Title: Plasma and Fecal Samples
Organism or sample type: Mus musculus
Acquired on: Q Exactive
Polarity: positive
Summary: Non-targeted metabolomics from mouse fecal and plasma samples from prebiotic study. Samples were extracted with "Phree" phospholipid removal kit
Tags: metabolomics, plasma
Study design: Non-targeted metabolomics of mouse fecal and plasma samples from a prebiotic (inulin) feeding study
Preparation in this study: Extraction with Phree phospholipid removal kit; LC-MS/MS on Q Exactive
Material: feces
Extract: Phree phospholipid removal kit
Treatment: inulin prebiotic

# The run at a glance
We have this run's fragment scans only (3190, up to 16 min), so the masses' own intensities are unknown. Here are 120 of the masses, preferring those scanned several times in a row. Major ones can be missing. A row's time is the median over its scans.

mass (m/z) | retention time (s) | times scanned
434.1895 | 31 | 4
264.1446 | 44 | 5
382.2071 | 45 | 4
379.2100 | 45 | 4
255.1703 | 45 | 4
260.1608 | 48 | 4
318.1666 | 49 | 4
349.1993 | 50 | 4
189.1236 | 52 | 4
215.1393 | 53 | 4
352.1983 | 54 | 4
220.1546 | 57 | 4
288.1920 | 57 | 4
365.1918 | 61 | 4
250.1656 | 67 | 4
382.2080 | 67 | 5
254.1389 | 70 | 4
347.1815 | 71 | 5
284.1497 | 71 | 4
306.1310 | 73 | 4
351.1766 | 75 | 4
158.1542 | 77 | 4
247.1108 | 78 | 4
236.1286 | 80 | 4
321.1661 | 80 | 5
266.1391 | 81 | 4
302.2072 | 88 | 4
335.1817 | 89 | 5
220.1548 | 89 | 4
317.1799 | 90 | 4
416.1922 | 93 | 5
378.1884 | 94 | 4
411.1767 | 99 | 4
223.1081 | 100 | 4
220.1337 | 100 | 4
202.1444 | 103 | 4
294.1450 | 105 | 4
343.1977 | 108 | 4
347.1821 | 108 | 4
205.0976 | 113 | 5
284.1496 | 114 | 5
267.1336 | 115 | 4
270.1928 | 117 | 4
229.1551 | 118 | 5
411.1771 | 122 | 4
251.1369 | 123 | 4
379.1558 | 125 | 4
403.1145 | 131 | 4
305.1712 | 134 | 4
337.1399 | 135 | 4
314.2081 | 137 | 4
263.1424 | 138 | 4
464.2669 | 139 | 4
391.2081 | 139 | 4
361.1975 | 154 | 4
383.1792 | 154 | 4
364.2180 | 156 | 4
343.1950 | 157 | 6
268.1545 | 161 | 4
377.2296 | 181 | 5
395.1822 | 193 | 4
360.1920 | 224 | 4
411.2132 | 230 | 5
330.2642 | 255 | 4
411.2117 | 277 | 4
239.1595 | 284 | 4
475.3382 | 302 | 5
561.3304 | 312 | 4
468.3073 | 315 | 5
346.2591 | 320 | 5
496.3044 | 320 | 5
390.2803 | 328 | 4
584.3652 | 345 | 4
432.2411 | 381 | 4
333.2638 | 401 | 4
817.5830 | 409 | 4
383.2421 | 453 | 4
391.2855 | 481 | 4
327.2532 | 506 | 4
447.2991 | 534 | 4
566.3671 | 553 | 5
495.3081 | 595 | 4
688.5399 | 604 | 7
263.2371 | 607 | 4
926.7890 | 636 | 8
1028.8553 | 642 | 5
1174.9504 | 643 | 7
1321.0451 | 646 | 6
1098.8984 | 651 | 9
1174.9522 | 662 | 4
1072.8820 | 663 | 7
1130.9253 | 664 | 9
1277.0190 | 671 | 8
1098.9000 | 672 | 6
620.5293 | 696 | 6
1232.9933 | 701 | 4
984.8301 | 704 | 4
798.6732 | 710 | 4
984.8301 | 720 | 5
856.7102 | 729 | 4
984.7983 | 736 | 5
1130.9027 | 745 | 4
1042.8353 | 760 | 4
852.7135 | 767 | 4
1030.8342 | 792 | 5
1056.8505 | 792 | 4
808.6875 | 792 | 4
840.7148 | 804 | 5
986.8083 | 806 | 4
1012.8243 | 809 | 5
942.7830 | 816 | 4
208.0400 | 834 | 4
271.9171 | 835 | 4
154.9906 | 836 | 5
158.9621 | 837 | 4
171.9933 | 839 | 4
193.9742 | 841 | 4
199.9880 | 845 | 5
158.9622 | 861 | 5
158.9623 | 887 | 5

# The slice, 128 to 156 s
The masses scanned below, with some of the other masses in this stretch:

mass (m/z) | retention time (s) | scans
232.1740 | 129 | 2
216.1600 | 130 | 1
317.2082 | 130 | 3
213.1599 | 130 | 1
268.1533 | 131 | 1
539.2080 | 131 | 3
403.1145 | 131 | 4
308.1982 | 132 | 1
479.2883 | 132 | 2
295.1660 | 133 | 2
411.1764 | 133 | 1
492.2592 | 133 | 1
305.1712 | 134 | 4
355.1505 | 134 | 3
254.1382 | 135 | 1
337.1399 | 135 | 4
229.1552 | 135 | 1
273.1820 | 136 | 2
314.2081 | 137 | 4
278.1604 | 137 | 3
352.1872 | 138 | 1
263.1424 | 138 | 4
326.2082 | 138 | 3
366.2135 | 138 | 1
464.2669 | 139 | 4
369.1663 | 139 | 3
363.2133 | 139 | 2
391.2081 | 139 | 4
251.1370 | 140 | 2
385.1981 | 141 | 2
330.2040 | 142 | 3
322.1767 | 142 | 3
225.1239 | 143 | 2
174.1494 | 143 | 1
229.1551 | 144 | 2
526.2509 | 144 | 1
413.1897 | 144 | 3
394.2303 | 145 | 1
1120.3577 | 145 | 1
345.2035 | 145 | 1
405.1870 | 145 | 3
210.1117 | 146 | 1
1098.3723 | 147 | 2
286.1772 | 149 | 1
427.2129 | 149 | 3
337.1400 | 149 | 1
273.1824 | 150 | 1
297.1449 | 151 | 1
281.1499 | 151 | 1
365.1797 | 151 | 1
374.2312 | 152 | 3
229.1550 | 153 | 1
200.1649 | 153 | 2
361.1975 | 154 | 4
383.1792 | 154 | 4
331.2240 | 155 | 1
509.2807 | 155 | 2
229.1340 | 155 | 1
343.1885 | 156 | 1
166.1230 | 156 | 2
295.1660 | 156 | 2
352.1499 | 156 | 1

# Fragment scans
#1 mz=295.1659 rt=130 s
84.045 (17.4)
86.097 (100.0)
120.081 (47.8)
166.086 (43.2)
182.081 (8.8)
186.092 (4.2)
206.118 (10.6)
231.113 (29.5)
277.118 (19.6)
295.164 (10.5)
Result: [M+H]+ of C15H22N2O4; a weak lead is H-Leu-Tyr-OH, CC(C)CC(N)C(=O)NC(Cc1ccc(O)cc1)C(=O)O or something close to it. Likely class: Carboxylic acids and derivatives.
Peak formulas, by exact mass: 295.164 C15H23N2O4+ (precursor) | 231.113 C13H15N2O2+ | 206.118 C12H16NO2+ loss of C3H7NO2 | 186.092 C12H12NO+ | 182.081 C9H12NO3+ | 166.086 C9H12NO2+ | 120.081 C8H10N+ | 86.097 C5H12N+ | 84.045 C4H6NO+

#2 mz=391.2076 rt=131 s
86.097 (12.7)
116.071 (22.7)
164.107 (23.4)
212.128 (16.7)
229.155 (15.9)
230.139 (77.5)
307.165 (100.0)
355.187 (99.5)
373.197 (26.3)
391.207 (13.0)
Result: Ion C17H31N2O8+, likely [M+H]+ of C17H30N2O8; structure open. Likely class: Carboxylic acids and derivatives.
Ranked candidates for C17H30N2O8 [M+H]+: CC(C)CC(NCC(=O)C(O)C(O)C(O)CO)C(=O)N1CCCC1C(=O)O (in silico) (0.15) | not listed (0.85)
Peak formulas, by exact mass: 391.207 C17H31N2O8+ (precursor) | 373.197 C17H29N2O7+ loss of H2O | 355.187 C17H27N2O6+ loss of 2 H2O | 307.165 C16H23N2O4+ | 230.139 C11H20NO4+ | 229.155 C11H21N2O3+ | 212.128 C11H18NO3+ | 164.107 C10H14NO+ | 116.071 C5H10NO2+ | 86.097 C5H12N+

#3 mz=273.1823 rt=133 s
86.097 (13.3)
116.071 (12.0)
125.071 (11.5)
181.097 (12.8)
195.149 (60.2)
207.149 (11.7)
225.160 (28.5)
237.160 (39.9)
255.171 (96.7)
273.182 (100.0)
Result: Ion formula probably C13H25N2O4+.
Peak formulas, by exact mass: 273.182 C13H25N2O4+ (precursor) | 255.171 C13H23N2O3+ loss of H2O | 237.160 C13H21N2O2+ loss of 2 H2O | 225.160 C12H21N2O2+ loss of CH4O2 | 207.149 C12H19N2O+ | 195.149 C11H19N2O+ loss of C2H6O3 | 125.071 C6H9N2O+ | 116.071 C5H10NO2+ | 86.097 C5H12N+

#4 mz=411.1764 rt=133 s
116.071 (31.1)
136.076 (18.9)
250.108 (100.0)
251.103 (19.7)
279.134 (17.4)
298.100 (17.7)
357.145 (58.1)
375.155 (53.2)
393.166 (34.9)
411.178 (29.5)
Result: Ion formula probably C19H27N2O8+.
Ranked candidates for C19H26N2O8 [M+H]+: O=C(O)C1CCCN1C(=O)C(Cc1ccc(O)cc1)NCC1(O)OCC(O)C1O (in silico) (0.15) | not listed (0.85)
Peak formulas, by exact mass: 411.178 C19H27N2O8+ (precursor) | 393.166 C19H25N2O7+ loss of H2O | 375.155 C19H23N2O6+ loss of 2 H2O | 357.145 C19H21N2O5+ loss of 3 H2O | 279.134 C14H19N2O4+ | 251.103 C12H15N2O4+ | 250.108 C13H16NO4+ | 136.076 C8H10NO+ | 116.071 C5H10NO2+

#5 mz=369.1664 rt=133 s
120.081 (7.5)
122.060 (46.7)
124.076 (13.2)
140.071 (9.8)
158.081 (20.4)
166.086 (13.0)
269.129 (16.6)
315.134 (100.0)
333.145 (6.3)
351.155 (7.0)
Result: Ion formula probably C17H25N2O7+.
Peak formulas, by exact mass: 351.155 C17H23N2O6+ loss of H2O | 333.145 C17H21N2O5+ loss of 2 H2O | 315.134 C17H19N2O4+ loss of 3 H2O | 269.129 C16H17N2O2+ | 166.086 C9H12NO2+ | 158.081 C7H12NO3+ | 140.071 C7H10NO2+ | 124.076 C7H10NO+ | 122.060 C7H8NO+ | 120.081 C8H10N+

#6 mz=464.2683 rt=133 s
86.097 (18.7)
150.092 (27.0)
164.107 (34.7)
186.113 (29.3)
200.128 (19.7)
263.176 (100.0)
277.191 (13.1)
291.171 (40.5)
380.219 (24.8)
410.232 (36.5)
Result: Fragments with one fitting formula: 150.092 C9H12NO+, 86.097 C5H12N+.

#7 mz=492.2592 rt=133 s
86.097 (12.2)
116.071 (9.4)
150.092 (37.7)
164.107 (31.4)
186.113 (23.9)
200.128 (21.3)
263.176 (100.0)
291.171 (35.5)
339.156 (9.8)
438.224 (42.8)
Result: Fragments with one fitting formula: 150.092 C9H12NO+, 116.071 C5H10NO2+, 86.097 C5H12N+.

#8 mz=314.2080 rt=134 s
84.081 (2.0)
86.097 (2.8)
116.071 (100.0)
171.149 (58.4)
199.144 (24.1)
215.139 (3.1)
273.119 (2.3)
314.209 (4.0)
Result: [M+H]+ of C15H27N3O4; a weak lead is Val-Val-Pro, CC(C)C(N)C(=O)NC(C(=O)N1CCCC1C(=O)O)C(C)C or something close to it. Likely class: Carboxylic acids and derivatives.
Peak formulas, by exact mass: 314.209 C15H28N3O4+ (precursor) | 199.144 C10H19N2O2+ | 171.149 C9H19N2O+ | 116.071 C5H10NO2+

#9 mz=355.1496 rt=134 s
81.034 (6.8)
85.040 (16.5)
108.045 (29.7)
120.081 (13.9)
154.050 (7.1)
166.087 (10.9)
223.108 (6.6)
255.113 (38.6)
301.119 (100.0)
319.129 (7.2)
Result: Ion C16H23N2O7+, likely [M+H]+ of C16H22N2O7; structure open. Likely class: Carboxylic acids and derivatives.
Peak formulas, by exact mass: 319.129 C16H19N2O5+ loss of 2 H2O | 301.119 C16H17N2O4+ loss of 3 H2O | 255.113 C15H15N2O2+ | 223.108 C11H15N2O3+ | 166.087 C9H12NO2+ | 154.050 C7H8NO3+ | 120.081 C8H10N+ | 108.045 C6H6NO+ | 85.040 C3H5N2O+ | 81.034 C5H5O+

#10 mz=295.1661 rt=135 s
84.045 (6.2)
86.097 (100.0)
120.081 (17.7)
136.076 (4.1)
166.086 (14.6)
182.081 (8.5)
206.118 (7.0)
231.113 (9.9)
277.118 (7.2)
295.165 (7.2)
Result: [M+H]+ of C15H22N2O4; a weak lead is H-Leu-Tyr-OH, CC(C)CC(N)C(=O)NC(Cc1ccc(O)cc1)C(=O)O or something close to it. Likely class: Carboxylic acids and derivatives.
Peak formulas, by exact mass: 295.165 C15H23N2O4+ (precursor) | 231.113 C13H15N2O2+ | 206.118 C12H16NO2+ loss of C3H7NO2 | 182.081 C9H12NO3+ | 166.086 C9H12NO2+ | 136.076 C8H10NO+ | 120.081 C8H10N+ | 86.097 C5H12N+ | 84.045 C4H6NO+

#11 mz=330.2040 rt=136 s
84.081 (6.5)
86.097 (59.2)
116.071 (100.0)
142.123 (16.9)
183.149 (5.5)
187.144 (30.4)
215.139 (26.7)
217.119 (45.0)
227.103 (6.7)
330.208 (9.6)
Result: [M+H]+ of C15H27N3O5; a weak lead is Ile-Thr-Pro, CCC(C)C(N)C(=O)NC(C(=O)N1CCCC1C(=O)O)C(C)O or something close to it. Likely class: Carboxylic acids and derivatives.
Ranked candidates for C15H27N3O5 [M+H]+: Ile-Thr-Pro, CCC(C)C(N)C(=O)NC(C(=O)N1CCCC1C(=O)O)C(C)O (0.25) | Leu-Thr-Pro, CC(C)CC(N)C(=O)NC(C(=O)N1CCCC1C(=O)O)C(C)O (0.13) | not listed (0.62)
Peak formulas, by exact mass: 227.103 C10H15N2O4+ | 217.119 C9H17N2O4+ | 215.139 C10H19N2O3+ | 187.144 C9H19N2O2+ | 183.149 C10H19N2O+ | 142.123 C8H16NO+ | 116.071 C5H10NO2+ | 86.097 C5H12N+ | 84.081 C5H10N+

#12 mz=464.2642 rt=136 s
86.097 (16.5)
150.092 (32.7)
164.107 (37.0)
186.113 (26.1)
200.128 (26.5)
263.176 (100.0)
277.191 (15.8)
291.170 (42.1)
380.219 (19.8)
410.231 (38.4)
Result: Fragments with one fitting formula: 150.092 C9H12NO+, 86.097 C5H12N+.

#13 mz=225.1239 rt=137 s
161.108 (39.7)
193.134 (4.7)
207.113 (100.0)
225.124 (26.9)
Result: Ion C11H17N2O3+, likely [M+H]+ of C11H16N2O3; structure open. A better scan would help confirm this.
Peak formulas, by exact mass: 225.124 C11H17N2O3+ (precursor) | 207.113 C11H15N2O2+ loss of H2O | 161.108 C10H13N2+ loss of CH2O2 + H2O

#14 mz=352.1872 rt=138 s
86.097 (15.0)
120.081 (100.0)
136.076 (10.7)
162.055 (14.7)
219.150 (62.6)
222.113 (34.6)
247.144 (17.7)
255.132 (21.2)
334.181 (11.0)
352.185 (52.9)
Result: Appears at about the same time as scan 11, and the two masses fit one molecule, C15H27N3O5, as [M+H]+ there and [M+Na]+ here. From this scan alone: Fragments with one fitting formula: 136.076 C8H10NO+, 120.081 C8H10N+, 86.097 C5H12N+. Candidate ion formulas, none certain: C17H26N3O5+ 0.33.

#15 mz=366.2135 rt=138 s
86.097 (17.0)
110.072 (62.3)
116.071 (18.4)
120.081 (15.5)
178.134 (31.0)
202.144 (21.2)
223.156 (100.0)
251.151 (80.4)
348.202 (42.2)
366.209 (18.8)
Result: Ion C17H28N5O4+, likely [M+H]+ of C17H27N5O4; structure open. A better scan would help confirm this.
Ranked candidates for C17H27N5O4 [M+H]+: CC(C)CC(N)C(=O)NC(Cc1cnc[nH]1)C(=O)N1CCCC1C(=O)O (0.28) | CCC(C)C(N)C(=O)NC(Cc1cnc[nH]1)C(=O)N1CCCC1C(=O)O (0.12) | not listed (0.60)
Peak formulas, by exact mass: 348.202 C17H26N5O3+ loss of H2O | 251.151 C12H19N4O2+ | 223.156 C11H19N4O+ | 202.144 C10H20NO3+ | 178.134 C10H16N3+ | 120.081 C8H10N+ | 116.071 C5H10NO2+ | 110.072 C5H8N3+ | 86.097 C5H12N+

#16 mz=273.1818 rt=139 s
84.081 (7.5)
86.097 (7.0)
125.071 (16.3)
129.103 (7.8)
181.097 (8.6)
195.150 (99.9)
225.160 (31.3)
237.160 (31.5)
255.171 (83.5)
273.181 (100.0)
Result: Ion C13H25N2O4+, likely [M+H]+ of C13H24N2O4; structure open.
Peak formulas, by exact mass: 273.181 C13H25N2O4+ (precursor) | 255.171 C13H23N2O3+ loss of H2O | 237.160 C13H21N2O2+ loss of 2 H2O | 225.160 C12H21N2O2+ loss of CH4O2 | 195.150 C11H19N2O+ loss of C2H6O3 | 129.103 C6H13N2O+ | 125.071 C6H9N2O+ | 86.097 C5H12N+ | 84.081 C5H10N+

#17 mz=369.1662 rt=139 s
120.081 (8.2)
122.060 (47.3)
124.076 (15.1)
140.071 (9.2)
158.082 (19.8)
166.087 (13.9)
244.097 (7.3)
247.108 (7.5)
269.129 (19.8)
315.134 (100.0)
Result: Ion formula probably C17H25N2O7+.
Peak formulas, by exact mass: 315.134 C17H19N2O4+ loss of 3 H2O | 269.129 C16H17N2O2+ | 247.108 C13H15N2O3+ | 244.097 C14H14NO3+ | 166.087 C9H12NO2+ | 158.082 C7H12NO3+ | 140.071 C7H10NO2+ | 124.076 C7H10NO+ | 122.060 C7H8NO+ | 120.081 C8H10N+

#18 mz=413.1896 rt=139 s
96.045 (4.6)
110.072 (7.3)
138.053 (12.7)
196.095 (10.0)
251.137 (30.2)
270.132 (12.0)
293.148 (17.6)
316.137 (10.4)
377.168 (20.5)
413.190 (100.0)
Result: Ion C17H30N2NaO8+, likely [M+Na]+ of C17H30N2O8; structure open. Likely class: Carboxylic acids and derivatives.
Peak formulas, by exact mass: 413.190 C17H30N2NaO8+ (precursor) | 316.137 C12H23NNaO7+ loss of C5H7NO | 293.148 C13H22N2NaO4+ | 270.132 C11H21NNaO5+ | 251.137 C11H20N2NaO3+ | 196.095 C8H15NNaO3+ | 138.053 C5H9NNaO2+ | 96.045 C5H6NO+

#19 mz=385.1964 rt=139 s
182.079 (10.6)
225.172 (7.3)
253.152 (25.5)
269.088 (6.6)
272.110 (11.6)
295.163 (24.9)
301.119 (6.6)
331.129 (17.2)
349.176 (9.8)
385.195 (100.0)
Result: Ion formula probably C16H30N2NaO7+.
Peak formulas, by exact mass: 385.195 C16H30N2NaO7+ (precursor) | 295.163 C13H24N2NaO4+ loss of C3H6O3 | 272.110 C10H19NNaO6+ | 253.152 C11H22N2NaO3+ | 182.079 C7H13NNaO3+

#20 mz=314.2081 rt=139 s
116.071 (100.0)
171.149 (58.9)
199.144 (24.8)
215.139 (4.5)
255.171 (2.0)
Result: [M+H]+ of C15H27N3O4; a weak lead is Val-Val-Pro, CC(C)C(N)C(=O)NC(C(=O)N1CCCC1C(=O)O)C(C)C or something close to it. Likely class: Carboxylic acids and derivatives.
Peak formulas, by exact mass: 215.139 C10H19N2O3+ loss of C5H9NO | 199.144 C10H19N2O2+ | 171.149 C9H19N2O+ | 116.071 C5H10NO2+

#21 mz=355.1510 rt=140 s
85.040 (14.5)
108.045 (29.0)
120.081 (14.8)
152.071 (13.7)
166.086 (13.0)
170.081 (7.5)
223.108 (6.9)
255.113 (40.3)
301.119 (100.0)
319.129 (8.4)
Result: Ion C16H23N2O7+, likely [M+H]+ of C16H22N2O7; structure open. Likely class: Carboxylic acids and derivatives.
Peak formulas, by exact mass: 319.129 C16H19N2O5+ loss of 2 H2O | 301.119 C16H17N2O4+ loss of 3 H2O | 255.113 C15H15N2O2+ | 223.108 C11H15N2O3+ | 170.081 C8H12NO3+ | 166.086 C9H12NO2+ | 152.071 C8H10NO2+ | 120.081 C8H10N+ | 108.045 C6H6NO+ | 85.040 C3H5N2O+

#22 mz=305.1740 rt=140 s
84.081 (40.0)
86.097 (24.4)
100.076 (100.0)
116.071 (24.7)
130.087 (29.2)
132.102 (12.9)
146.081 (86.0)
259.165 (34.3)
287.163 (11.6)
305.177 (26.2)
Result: Precursor loses H2O to 287.163. Fragments with one fitting formula: 132.102 C6H14NO2+, 130.087 C6H12NO2+, 116.071 C5H10NO2+, 100.076 C5H10NO+, 86.097 C5H12N+, 84.081 C5H10N+.

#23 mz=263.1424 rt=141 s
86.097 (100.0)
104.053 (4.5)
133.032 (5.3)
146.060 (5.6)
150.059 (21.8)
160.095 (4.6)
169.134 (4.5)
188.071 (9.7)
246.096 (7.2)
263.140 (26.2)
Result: Likely Leu-met, CSCCC(NC(=O)C(N)CC(C)C)C(=O)O or a close isomer (C11H22N2O3S, [M+H]+). Likely class: Carboxylic acids and derivatives.
Ranked candidates for C11H22N2O3S [M+H]+: Leu-met, CSCCC(NC(=O)C(N)CC(C)C)C(=O)O (0.38) | H-Ile-Met-OH, CCC(C)C(N)C(=O)NC(CCSC)C(=O)O (0.06) | not listed (0.56)
Peak formulas, by exact mass: 263.140 C11H23N2O3S+ (precursor) | 169.134 C9H17N2O+ loss of C2H6O2S | 150.059 C5H12NO2S+ | 133.032 C5H9O2S+ | 104.053 C4H10NS+ | 86.097 C5H12N+

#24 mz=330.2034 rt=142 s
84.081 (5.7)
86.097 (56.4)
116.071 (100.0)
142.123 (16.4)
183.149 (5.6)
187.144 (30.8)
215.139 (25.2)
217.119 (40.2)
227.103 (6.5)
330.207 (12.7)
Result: [M+H]+ of C15H27N3O5; a weak lead is Ile-Thr-Pro, CCC(C)C(N)C(=O)NC(C(=O)N1CCCC1C(=O)O)C(C)O or something close to it. Likely class: Carboxylic acids and derivatives.
Ranked candidates for C15H27N3O5 [M+H]+: Ile-Thr-Pro, CCC(C)C(N)C(=O)NC(C(=O)N1CCCC1C(=O)O)C(C)O (0.25) | Leu-Thr-Pro, CC(C)CC(N)C(=O)NC(C(=O)N1CCCC1C(=O)O)C(C)O (0.13) | not listed (0.62)
Peak formulas, by exact mass: 227.103 C10H15N2O4+ | 217.119 C9H17N2O4+ | 215.139 C10H19N2O3+ | 187.144 C9H19N2O2+ | 183.149 C10H19N2O+ | 142.123 C8H16NO+ | 116.071 C5H10NO2+ | 86.097 C5H12N+ | 84.081 C5H10N+

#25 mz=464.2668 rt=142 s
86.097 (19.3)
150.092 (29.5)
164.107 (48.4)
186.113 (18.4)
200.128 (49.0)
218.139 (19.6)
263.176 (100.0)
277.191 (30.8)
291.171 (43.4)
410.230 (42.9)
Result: Fragments with one fitting formula: 150.092 C9H12NO+, 86.097 C5H12N+.

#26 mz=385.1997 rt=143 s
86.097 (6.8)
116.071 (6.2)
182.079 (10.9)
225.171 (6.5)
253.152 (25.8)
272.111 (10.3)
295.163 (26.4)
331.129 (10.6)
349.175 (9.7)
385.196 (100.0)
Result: Fragments with one fitting formula: 116.071 C5H10NO2+, 86.097 C5H12N+.

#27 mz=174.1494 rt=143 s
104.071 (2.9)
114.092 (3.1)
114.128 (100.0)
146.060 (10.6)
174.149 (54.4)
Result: Ion C9H20NO2+, likely [M+H]+ of C9H19NO2; structure open. Likely class: Carboxylic acids and derivatives.
Ranked candidates for C9H19NO2 [M+H]+: 3-(3-methylbutylamino)butanoic acid, CC(C)CCNC(C)CC(=O)O (0.13) | 3-(pentan-2-ylamino)butanoic acid, CCCC(C)NC(C)CC(=O)O (0.03) | not listed (0.84)
Peak formulas, by exact mass: 174.149 C9H20NO2+ (precursor) | 114.128 C7H16N+ loss of C2H4O2

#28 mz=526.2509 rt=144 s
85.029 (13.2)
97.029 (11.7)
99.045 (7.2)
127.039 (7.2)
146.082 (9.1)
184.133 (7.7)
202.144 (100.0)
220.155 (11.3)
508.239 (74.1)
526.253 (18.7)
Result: Precursor loses H2O to 508.239, C12H20O10 to 202.144. Candidate ion formulas, none certain: C22H40NO13+ 0.84. If right, neutral C22H39NO13, [M+H]+. Under C22H40NO13+: assigned product ions: 508.239 C22H38NO12+, 220.155 C10H22NO4+, 202.144 C10H20NO3+, 184.133 C10H18NO2+, 146.082 C6H12NO3+, 127.039 C6H7O3+, 99.045 C5H7O2+, 97.029 C5H5O2+, 85.029 C4H5O2+.

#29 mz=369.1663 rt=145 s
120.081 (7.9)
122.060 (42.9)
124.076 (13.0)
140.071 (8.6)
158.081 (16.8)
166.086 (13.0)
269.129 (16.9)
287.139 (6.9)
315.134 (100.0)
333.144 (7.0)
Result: Ion formula probably C17H25N2O7+.
Peak formulas, by exact mass: 333.144 C17H21N2O5+ loss of 2 H2O | 315.134 C17H19N2O4+ loss of 3 H2O | 287.139 C16H19N2O3+ | 269.129 C16H17N2O2+ | 166.086 C9H12NO2+ | 158.081 C7H12NO3+ | 140.071 C7H10NO2+ | 124.076 C7H10NO+ | 122.060 C7H8NO+ | 120.081 C8H10N+

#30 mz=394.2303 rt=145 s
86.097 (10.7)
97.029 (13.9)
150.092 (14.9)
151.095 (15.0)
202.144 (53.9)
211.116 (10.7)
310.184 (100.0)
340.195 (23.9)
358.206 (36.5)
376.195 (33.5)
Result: Fragments with one fitting formula: 97.029 C5H5O2+, 86.097 C5H12N+.

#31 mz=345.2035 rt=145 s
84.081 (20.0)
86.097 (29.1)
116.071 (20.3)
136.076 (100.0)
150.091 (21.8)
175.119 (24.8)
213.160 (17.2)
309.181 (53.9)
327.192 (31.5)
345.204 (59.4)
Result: Ion formula probably C16H29N2O6+. The call may need more than this one scan.
Peak formulas, by exact mass: 345.204 C16H29N2O6+ (precursor) | 327.192 C16H27N2O5+ loss of H2O | 309.181 C16H25N2O4+ loss of 2 H2O | 213.160 C11H21N2O2+ | 150.091 C9H12NO+ | 136.076 C8H10NO+ | 116.071 C5H10NO2+ | 86.097 C5H12N+ | 84.081 C5H10N+

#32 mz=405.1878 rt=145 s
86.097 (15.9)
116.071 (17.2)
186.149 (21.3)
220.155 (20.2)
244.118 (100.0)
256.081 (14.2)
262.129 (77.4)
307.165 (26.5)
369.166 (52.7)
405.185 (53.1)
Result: Precursor loses 2 H2O to 369.166. Candidate ion formulas, none certain: C17H29N2O9+ 0.64. If right, neutral C17H28N2O9, [M+H]+. Under C17H29N2O9+: peaks explained: 369.166 C17H25N2O7+, 307.165 C16H23N2O4+, 262.129 C11H20NO6+, 256.081 C11H14NO6+, 244.118 C11H18NO5+, 220.155 C10H22NO4+, 186.149 C10H20NO2+, 116.071 C5H10NO2+, 86.097 C5H12N+.

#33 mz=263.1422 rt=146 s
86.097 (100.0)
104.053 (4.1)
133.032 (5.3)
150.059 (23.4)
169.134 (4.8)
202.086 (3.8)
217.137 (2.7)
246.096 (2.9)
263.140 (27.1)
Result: Likely Leu-met, CSCCC(NC(=O)C(N)CC(C)C)C(=O)O or a close isomer (C11H22N2O3S, [M+H]+). Likely class: Carboxylic acids and derivatives.
Ranked candidates for C11H22N2O3S [M+H]+: Leu-met, CSCCC(NC(=O)C(N)CC(C)C)C(=O)O (0.12) | H-Ile-Met-OH, CCC(C)C(N)C(=O)NC(CCSC)C(=O)O (0.07) | not listed (0.81)
Peak formulas, by exact mass: 263.140 C11H23N2O3S+ (precursor) | 169.134 C9H17N2O+ loss of C2H6O2S | 150.059 C5H12NO2S+ | 133.032 C5H9O2S+ | 104.053 C4H10NS+ | 86.097 C5H12N+

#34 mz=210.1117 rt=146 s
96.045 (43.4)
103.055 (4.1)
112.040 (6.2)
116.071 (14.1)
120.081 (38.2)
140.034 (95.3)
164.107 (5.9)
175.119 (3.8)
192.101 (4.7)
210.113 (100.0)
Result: Ion C11H16NO3+, likely [M+H]+ of C11H15NO3; structure open. Likely class: Pyridines and derivatives.
Ranked candidates for C11H15NO3 [M+H]+: CC(C)CCOC(=O)c1cccnc1O (in silico) (0.14) | CCC(C)COC(=O)c1cccnc1O (in silico) (0.04) | CC(C)C(C)OC(=O)c1cccnc1O (in silico) (0.03) | not listed (0.79)
Peak formulas, by exact mass: 210.113 C11H16NO3+ (precursor) | 164.107 C10H14NO+ loss of CH2O2 | 140.034 C6H6NO3+ loss of C5H10 | 120.081 C8H10N+ loss of C3H6O3 | 116.071 C5H10NO2+ loss of C6H6O | 112.040 C5H6NO2+ loss of C6H10O | 103.055 C8H7+ | 96.045 C5H6NO+

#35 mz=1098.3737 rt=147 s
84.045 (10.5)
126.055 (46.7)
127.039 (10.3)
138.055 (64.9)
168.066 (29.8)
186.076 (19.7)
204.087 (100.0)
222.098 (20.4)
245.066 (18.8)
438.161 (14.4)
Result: Fragments with one fitting formula: 138.055 C7H8NO2+, 127.039 C6H7O3+, 126.055 C6H8NO2+, 84.045 C4H6NO+.

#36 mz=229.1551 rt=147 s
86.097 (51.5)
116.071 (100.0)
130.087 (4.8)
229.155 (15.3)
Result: [M+H]+ of C11H20N2O3; a weak lead is H-Ile-Pro-OH, CCC(C)C(N)C(=O)N1CCCC1C(=O)O or something close to it. Likely class: Carboxylic acids and derivatives.
Ranked candidates for C11H20N2O3 [M+H]+: H-Ile-Pro-OH, CCC(C)C(N)C(=O)N1CCCC1C(=O)O (0.18) | Leucylproline, CC(C)CC(N)C(=O)N1CCCC1C(=O)O (0.14) | not listed (0.68)
Peak formulas, by exact mass: 229.155 C11H21N2O3+ (precursor) | 130.087 C6H12NO2+ loss of C5H9NO | 116.071 C5H10NO2+ | 86.097 C5H12N+

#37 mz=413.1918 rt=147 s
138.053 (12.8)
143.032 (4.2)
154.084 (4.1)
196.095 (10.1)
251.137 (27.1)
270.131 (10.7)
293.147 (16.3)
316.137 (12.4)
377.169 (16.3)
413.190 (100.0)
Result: Ion formula probably C17H30N2NaO8+.
Peak formulas, by exact mass: 413.190 C17H30N2NaO8+ (precursor) | 316.137 C12H23NNaO7+ loss of C5H7NO | 293.147 C13H22N2NaO4+ | 270.131 C11H21NNaO5+ | 251.137 C11H20N2NaO3+ | 196.095 C8H15NNaO3+ | 154.084 C6H13NNaO2+ | 143.032 C4H8NaO4+ | 138.053 C5H9NNaO2+

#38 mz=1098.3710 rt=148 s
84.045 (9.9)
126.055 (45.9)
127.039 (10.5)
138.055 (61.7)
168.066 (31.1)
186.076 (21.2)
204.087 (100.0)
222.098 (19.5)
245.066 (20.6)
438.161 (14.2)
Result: Fragments with one fitting formula: 138.055 C7H8NO2+, 127.039 C6H7O3+, 126.055 C6H8NO2+, 84.045 C4H6NO+.

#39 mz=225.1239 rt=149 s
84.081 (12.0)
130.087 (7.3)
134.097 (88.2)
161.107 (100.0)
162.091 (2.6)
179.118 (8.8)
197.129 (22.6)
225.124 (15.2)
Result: [M+H]+ of C11H16N2O3; best candidate, uncertain: 2-amino-6-(2-formylpyrrol-1-yl)hexanoic acid, NC(CCCCn1cccc1C=O)C(=O)O. Likely class: Carboxylic acids and derivatives.
Ranked candidates for C11H16N2O3 [M+H]+: 2-amino-6-(2-formylpyrrol-1-yl)hexanoic acid, NC(CCCCn1cccc1C=O)C(=O)O (0.53) | not listed (0.47)
Peak formulas, by exact mass: 225.124 C11H17N2O3+ (precursor) | 197.129 C10H17N2O2+ loss of CO | 179.118 C10H15N2O+ loss of CH2O2 | 161.107 C10H13N2+ loss of CH2O2 + H2O | 134.097 C9H12N+ loss of C2H5NO3 | 130.087 C6H12NO2+ loss of C5H5NO | 84.081 C5H10N+

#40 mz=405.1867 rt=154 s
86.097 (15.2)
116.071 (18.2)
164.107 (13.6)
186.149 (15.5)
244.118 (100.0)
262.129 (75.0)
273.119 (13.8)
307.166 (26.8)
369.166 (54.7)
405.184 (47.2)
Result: Ion C17H29N2O9+, likely [M+H]+ of C17H28N2O9; structure open. Likely class: Carboxylic acids and derivatives.
Peak formulas, by exact mass: 405.184 C17H29N2O9+ (precursor) | 369.166 C17H25N2O7+ loss of 2 H2O | 307.166 C16H23N2O4+ | 273.119 C9H21O9+ | 262.129 C11H20NO6+ | 244.118 C11H18NO5+ | 186.149 C10H20NO2+ | 164.107 C10H14NO+ | 116.071 C5H10NO2+ | 86.097 C5H12N+

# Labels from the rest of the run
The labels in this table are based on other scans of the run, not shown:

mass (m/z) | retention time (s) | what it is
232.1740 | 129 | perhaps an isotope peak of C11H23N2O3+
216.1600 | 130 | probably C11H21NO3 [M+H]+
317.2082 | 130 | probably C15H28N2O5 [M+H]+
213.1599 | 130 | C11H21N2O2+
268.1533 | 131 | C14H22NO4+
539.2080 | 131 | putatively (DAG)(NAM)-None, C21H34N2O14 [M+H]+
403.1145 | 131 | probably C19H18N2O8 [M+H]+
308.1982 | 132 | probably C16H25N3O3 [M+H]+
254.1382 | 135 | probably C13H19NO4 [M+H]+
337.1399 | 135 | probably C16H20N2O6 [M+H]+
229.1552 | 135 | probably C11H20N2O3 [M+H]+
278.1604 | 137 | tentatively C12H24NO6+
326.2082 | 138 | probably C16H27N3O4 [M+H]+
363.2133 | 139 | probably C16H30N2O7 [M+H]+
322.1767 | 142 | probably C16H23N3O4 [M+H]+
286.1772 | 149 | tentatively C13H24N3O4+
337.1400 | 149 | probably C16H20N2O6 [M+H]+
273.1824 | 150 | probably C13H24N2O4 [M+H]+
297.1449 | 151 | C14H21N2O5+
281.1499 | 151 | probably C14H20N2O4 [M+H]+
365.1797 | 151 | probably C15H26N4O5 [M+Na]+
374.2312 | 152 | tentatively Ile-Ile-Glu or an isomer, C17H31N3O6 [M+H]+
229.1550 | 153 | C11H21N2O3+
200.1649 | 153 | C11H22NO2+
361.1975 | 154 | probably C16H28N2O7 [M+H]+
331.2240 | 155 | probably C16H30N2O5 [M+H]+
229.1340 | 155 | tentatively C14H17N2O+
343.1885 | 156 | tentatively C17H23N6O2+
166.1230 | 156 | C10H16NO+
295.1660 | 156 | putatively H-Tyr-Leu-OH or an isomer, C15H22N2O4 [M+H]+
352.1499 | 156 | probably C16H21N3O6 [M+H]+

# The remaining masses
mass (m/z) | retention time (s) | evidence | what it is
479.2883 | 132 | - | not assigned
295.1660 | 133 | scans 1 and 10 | tentatively H-Leu-Tyr-OH or an isomer, C15H22N2O4 [M+H]+
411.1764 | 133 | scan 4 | tentatively C19H27N2O8+
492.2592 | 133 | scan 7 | not assigned
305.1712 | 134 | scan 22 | not assigned
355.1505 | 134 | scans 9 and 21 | probably C16H22N2O7 [M+H]+
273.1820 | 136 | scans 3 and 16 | probably C13H24N2O4 [M+H]+
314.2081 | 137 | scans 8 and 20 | tentatively Val-Val-Pro or an isomer, C15H27N3O4 [M+H]+
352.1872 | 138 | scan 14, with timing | probably [M+Na]+ of the molecule that gives 330.2040 (tentatively Ile-Thr-Pro or an isomer)
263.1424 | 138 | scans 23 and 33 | likely Leu-met or an isomer, C11H22N2O3S [M+H]+
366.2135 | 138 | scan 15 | probably C17H27N5O4 [M+H]+
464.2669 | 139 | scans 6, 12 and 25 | not assigned
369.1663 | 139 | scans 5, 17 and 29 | tentatively C17H25N2O7+
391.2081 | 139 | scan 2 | probably C17H30N2O8 [M+H]+
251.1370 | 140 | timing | probably [M+Na]+ of the molecule that gives 229.1551 (tentatively H-Ile-Pro-OH or an isomer)
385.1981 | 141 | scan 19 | tentatively C16H30N2NaO7+
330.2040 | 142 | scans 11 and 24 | tentatively Ile-Thr-Pro or an isomer, C15H27N3O5 [M+H]+
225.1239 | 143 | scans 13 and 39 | tentatively 2-amino-6-(2-formylpyrrol-1-yl)hexanoic acid, C11H16N2O3 [M+H]+
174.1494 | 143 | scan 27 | probably C9H19NO2 [M+H]+
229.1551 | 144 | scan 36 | tentatively H-Ile-Pro-OH or an isomer, C11H20N2O3 [M+H]+
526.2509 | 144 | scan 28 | not assigned
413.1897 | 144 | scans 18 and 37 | probably C17H30N2O8 [M+Na]+
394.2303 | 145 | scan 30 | not assigned
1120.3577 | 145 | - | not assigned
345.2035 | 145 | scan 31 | tentatively C16H29N2O6+
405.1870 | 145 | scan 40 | probably C17H28N2O9 [M+H]+
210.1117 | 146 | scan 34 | probably C11H15NO3 [M+H]+
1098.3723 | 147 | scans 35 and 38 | not assigned
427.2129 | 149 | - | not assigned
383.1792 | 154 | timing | probably [M+Na]+ of the molecule that gives 361.1975 (C16H28N2O7)
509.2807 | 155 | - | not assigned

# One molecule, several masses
- At 142 s, 2 masses probably come from one molecule, tentatively Ile-Thr-Pro or an isomer (C15H27N3O5): 330.2040 [M+H]+ and 352.1872 [M+Na]+.
- At 144 s, 2 masses probably come from one molecule, tentatively H-Ile-Pro-OH or an isomer (C11H20N2O3): 229.1551 [M+H]+ and 251.1370 [M+Na]+.
- At 154 s, 2 masses probably come from one molecule, C16H28N2O7: 361.1975 [M+H]+ and 383.1792 [M+Na]+.